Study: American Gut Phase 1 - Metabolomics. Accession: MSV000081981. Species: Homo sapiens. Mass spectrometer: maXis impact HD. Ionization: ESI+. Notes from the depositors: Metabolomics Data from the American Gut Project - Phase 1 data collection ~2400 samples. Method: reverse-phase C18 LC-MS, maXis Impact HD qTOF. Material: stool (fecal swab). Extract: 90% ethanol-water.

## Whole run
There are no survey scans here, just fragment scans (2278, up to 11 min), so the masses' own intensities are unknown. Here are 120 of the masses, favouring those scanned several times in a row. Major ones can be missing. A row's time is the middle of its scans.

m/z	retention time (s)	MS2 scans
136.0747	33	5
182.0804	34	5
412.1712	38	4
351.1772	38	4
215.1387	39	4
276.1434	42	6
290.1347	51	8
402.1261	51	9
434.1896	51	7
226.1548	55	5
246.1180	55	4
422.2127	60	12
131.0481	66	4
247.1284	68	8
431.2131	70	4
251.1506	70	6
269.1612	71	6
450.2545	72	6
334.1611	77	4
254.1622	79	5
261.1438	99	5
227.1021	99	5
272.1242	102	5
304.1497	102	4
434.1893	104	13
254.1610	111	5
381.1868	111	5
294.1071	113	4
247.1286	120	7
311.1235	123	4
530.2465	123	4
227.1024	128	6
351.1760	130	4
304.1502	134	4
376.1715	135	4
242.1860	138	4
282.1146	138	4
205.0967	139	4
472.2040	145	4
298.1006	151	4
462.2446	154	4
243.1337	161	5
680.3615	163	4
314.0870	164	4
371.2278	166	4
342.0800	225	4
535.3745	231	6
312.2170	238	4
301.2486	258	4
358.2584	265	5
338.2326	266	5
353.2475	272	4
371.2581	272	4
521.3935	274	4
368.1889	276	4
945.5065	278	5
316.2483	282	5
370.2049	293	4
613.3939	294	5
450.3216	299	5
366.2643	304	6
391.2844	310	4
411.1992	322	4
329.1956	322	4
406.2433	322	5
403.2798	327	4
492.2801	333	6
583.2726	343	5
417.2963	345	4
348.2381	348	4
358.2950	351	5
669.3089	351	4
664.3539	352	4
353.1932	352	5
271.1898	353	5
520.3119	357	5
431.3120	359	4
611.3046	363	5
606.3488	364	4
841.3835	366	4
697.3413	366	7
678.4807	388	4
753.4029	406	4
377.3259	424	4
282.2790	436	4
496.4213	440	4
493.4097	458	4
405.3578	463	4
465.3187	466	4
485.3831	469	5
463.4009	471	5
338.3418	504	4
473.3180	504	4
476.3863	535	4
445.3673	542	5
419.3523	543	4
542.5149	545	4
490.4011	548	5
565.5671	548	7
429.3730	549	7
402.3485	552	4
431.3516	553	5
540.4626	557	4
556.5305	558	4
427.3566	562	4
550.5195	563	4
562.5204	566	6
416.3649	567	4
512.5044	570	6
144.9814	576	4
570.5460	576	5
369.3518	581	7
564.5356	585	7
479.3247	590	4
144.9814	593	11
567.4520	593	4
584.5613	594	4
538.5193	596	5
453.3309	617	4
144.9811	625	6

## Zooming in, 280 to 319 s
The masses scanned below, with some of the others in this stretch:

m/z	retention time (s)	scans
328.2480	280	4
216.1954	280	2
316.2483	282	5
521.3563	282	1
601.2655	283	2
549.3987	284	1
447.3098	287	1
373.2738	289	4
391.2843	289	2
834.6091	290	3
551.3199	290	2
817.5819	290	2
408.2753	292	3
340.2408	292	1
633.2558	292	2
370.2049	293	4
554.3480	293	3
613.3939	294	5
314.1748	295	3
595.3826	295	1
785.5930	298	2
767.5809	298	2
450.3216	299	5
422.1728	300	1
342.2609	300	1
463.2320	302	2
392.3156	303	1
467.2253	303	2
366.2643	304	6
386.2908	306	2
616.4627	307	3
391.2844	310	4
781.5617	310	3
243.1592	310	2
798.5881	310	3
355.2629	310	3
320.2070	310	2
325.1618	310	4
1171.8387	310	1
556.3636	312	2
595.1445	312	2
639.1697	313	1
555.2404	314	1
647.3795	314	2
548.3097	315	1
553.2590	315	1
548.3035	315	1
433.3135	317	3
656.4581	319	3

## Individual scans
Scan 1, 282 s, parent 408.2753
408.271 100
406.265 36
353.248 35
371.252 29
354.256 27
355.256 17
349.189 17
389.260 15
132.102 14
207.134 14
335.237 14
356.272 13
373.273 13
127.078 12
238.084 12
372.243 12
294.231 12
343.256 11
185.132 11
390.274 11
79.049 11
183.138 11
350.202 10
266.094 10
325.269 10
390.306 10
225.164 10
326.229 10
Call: Ion formula probably C23H38NO5+. Some main peaks are unassigned, so the spectrum may be mixed.

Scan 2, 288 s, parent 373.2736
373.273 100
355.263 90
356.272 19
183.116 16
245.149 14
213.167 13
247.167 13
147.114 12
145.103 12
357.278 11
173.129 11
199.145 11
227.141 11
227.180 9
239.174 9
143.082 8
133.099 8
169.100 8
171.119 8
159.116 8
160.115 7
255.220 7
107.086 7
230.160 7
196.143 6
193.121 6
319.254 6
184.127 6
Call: Composition C24H37O3+; not identified further.

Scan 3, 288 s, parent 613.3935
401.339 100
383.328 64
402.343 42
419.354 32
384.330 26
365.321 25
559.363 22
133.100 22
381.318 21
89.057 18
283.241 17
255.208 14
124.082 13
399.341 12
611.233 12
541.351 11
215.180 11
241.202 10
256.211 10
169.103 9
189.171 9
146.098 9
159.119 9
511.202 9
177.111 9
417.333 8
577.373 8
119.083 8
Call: Composition C33H57O10+; not identified further. A better scan would help confirm this.

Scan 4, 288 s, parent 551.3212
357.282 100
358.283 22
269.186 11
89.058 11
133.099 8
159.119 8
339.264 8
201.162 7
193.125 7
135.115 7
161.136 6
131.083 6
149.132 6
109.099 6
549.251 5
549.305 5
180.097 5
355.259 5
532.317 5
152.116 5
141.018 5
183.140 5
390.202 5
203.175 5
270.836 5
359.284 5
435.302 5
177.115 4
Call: Composition C30H47O9+; not identified further.

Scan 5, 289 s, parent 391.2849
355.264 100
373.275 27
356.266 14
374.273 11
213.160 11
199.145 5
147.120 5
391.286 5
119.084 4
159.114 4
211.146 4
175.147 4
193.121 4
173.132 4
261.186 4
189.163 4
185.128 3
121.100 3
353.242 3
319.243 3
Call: Composition C24H39O4+; not identified further. A better scan would help confirm this.

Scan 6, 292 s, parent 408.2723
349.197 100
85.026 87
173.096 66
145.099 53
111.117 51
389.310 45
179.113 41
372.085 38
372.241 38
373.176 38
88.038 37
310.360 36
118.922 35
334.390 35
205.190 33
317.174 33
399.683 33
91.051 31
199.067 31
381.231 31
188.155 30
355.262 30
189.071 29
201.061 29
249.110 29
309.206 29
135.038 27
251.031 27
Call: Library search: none. No formula scored well. Neutral losses: C3H9N to 349.197. Low-mass fragments fit 111.117 C8H15+.

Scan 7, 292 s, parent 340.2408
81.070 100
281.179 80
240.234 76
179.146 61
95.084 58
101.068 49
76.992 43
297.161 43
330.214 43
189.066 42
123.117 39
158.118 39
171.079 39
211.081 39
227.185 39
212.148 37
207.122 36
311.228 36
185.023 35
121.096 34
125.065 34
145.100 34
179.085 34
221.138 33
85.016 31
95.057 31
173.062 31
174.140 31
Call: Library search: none. No formula scored well. Low-mass fragments fit 121.096 C4H13N2O2+, 81.070 C6H9+.

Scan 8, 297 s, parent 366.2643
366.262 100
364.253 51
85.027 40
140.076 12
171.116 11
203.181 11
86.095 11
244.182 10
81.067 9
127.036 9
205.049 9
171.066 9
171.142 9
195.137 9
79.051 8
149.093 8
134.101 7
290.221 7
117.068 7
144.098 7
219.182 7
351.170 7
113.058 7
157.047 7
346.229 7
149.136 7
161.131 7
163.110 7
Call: Ion formula probably C21H36NO4+. A better scan would help confirm this.

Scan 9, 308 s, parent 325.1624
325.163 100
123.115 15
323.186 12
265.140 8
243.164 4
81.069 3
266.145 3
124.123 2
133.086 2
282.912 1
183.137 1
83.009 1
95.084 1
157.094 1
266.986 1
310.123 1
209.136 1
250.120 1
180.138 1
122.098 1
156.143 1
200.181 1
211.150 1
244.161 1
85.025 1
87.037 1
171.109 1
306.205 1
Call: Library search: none. No formula scored well. Neutral losses: C2H4O2 to 265.140. Low-mass fragments fit 133.086 C6H13O3+, 123.115 C9H15+, 81.069 C6H9+.

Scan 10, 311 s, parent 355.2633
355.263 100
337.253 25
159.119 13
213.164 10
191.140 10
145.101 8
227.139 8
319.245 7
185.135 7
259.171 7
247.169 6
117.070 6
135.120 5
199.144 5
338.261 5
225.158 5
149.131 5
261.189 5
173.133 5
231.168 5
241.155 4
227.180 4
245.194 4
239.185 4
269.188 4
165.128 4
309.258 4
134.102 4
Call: Composition C24H35O2+; not identified further. Possibly formed in the source.

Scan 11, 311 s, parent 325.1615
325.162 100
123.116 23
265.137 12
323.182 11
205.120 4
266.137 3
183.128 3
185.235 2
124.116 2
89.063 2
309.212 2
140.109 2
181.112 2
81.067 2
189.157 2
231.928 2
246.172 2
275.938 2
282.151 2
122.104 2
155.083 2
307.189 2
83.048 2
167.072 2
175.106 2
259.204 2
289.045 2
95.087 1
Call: Ion formula probably C15H26NaO6+.

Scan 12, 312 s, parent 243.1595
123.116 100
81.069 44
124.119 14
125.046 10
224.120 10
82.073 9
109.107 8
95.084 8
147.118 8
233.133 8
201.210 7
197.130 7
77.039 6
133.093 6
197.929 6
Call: C13H23O4+; most likely C13H22O4 as [M+H]+. No structure assigned. A better scan would help confirm this. Estimated probability 0.86.
Peak assignments:
77.039 C6H5+
81.069 C6H9+
95.084 C7H11+
123.116 C9H15+

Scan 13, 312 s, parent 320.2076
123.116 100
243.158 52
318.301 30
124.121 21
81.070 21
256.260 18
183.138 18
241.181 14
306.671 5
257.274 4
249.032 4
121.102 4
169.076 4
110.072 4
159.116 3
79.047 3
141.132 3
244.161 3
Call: Ion formula probably C15H30NO6+. This ion alone may not settle the call. Estimated probability 0.55.
Peak assignments:
81.070 C6H9+
123.116 C9H15+
183.138 C11H19O2+
243.158 C13H23O4+ loss of C2H7NO2

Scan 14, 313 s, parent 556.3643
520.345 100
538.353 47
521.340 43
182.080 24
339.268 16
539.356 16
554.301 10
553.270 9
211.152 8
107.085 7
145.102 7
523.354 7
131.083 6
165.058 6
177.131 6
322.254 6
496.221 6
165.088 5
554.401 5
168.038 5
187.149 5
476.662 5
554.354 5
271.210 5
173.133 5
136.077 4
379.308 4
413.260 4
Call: Ion formula probably C33H50NO6+.

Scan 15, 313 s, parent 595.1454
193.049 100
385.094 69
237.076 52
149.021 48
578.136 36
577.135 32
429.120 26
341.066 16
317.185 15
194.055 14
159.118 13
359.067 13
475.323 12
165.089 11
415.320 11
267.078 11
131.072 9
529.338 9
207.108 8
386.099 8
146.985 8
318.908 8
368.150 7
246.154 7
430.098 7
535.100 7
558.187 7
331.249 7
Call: Composition C30H27O13+; not identified further. A better scan would help confirm this.

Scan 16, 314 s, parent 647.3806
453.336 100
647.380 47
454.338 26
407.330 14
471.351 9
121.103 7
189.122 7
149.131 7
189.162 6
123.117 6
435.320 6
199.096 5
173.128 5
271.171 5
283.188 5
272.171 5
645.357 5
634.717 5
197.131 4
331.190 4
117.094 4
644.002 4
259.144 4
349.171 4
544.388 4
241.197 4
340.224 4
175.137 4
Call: Composition C36H55O10+; not identified further. Estimated probability 0.93.
Ranked candidates for C36H54O10 [M+H]+:
15% CC1(C(=O)O)CCC2(C)CCC3(C)C(=CC(=O)C4C5(C)CCC(OC6OC(C(=O)O)C(O)C(O)C6O)C(C)(C)C5CCC43C)C2C1
85% other
Peak assignments:
123.117 C9H15+
189.162 C14H21+
197.131 C15H17+
199.096 C10H15O4+
283.188 C16H27O4+
331.190 C20H27O4+
407.330 C29H43O+
453.336 C30H45O3+
647.380 precursor

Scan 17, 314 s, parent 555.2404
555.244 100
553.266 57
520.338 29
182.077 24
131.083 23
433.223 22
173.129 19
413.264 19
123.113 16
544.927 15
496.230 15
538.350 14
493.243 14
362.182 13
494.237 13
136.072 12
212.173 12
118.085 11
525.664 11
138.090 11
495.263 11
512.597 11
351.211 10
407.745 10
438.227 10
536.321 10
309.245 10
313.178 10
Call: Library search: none. No formula scored well. Low-mass fragments fit 118.085 C5H12NO2+.

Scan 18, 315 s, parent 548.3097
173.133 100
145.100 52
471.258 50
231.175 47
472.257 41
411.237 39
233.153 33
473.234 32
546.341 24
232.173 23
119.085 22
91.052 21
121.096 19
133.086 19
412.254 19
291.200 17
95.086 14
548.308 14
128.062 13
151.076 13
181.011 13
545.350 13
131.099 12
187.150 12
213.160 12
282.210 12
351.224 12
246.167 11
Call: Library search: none. No formula scored well. Low-mass fragments fit 145.100 C11H13+, 133.086 C6H13O3+, 121.096 C4H13N2O2+, 119.085 C9H11+.

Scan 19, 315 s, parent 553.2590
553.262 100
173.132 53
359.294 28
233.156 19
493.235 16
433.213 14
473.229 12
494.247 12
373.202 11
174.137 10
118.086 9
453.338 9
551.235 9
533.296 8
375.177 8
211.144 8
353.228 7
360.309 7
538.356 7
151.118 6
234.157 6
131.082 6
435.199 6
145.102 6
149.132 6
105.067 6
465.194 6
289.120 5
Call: Ion formula probably C26H42NaO11+. A better scan would help confirm this. Estimated probability 0.87.
Peak assignments:
149.132 C11H17+
173.132 C13H17+
375.177 C19H28NaO6+
553.262 precursor

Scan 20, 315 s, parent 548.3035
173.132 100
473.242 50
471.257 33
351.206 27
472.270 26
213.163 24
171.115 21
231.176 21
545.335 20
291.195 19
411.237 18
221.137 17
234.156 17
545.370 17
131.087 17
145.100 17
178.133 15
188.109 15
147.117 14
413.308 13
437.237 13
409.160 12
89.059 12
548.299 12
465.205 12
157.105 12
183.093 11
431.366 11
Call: Ion formula probably C26H46NO11+. A better scan would help confirm this.

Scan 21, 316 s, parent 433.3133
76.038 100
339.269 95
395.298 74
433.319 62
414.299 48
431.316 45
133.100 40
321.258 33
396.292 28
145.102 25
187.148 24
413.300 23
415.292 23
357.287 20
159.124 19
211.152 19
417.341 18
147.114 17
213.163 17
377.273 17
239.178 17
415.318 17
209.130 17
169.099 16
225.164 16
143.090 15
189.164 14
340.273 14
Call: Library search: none. No formula scored well. Low-mass fragments fit 133.100 C10H13+, 76.038 C2H6NO2+.

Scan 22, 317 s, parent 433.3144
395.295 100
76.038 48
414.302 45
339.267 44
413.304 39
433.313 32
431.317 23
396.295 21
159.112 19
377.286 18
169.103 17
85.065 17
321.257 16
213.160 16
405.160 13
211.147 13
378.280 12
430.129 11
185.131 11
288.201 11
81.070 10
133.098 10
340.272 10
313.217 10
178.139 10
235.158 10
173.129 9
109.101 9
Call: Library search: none. No formula scored well. Low-mass fragments fit 109.101 C8H13+, 85.065 C5H9O+, 81.070 C6H9+.

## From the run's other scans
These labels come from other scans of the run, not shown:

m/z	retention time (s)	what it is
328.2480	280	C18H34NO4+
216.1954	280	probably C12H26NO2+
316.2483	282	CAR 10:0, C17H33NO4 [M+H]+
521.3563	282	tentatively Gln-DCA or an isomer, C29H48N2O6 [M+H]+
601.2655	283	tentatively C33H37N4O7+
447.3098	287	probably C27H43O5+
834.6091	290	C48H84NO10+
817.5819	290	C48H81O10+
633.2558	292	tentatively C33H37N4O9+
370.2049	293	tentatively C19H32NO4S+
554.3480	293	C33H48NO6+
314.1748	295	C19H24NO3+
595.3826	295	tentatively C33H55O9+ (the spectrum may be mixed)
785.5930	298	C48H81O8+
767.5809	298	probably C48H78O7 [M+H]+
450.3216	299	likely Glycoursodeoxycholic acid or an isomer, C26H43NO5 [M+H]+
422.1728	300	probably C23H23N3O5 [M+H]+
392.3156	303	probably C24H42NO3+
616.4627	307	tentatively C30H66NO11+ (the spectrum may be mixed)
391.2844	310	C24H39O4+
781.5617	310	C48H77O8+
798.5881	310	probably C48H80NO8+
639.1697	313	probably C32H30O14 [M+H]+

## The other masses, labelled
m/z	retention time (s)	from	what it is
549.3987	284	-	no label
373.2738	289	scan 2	probably C24H37O3+
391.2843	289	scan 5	probably C24H39O4+
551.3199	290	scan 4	probably C30H47O9+
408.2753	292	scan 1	tentatively C23H38NO5+ (the spectrum may be mixed)
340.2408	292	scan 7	no label
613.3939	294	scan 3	probably C33H57O10+
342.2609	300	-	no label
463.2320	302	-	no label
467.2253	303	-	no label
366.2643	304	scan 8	tentatively C21H36NO4+
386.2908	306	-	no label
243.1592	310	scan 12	probably C13H22O4 [M+H]+
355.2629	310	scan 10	probably C24H35O2+
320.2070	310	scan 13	tentatively C15H30NO6+
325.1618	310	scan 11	tentatively C15H26NaO6+
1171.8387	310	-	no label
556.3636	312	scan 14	tentatively C33H50NO6+
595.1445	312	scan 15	probably C30H27O13+
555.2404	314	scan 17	no label
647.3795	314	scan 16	C36H55O10+
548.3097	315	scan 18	no label
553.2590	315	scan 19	tentatively C26H42NaO11+
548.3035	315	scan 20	tentatively C26H46NO11+
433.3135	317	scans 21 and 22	no label
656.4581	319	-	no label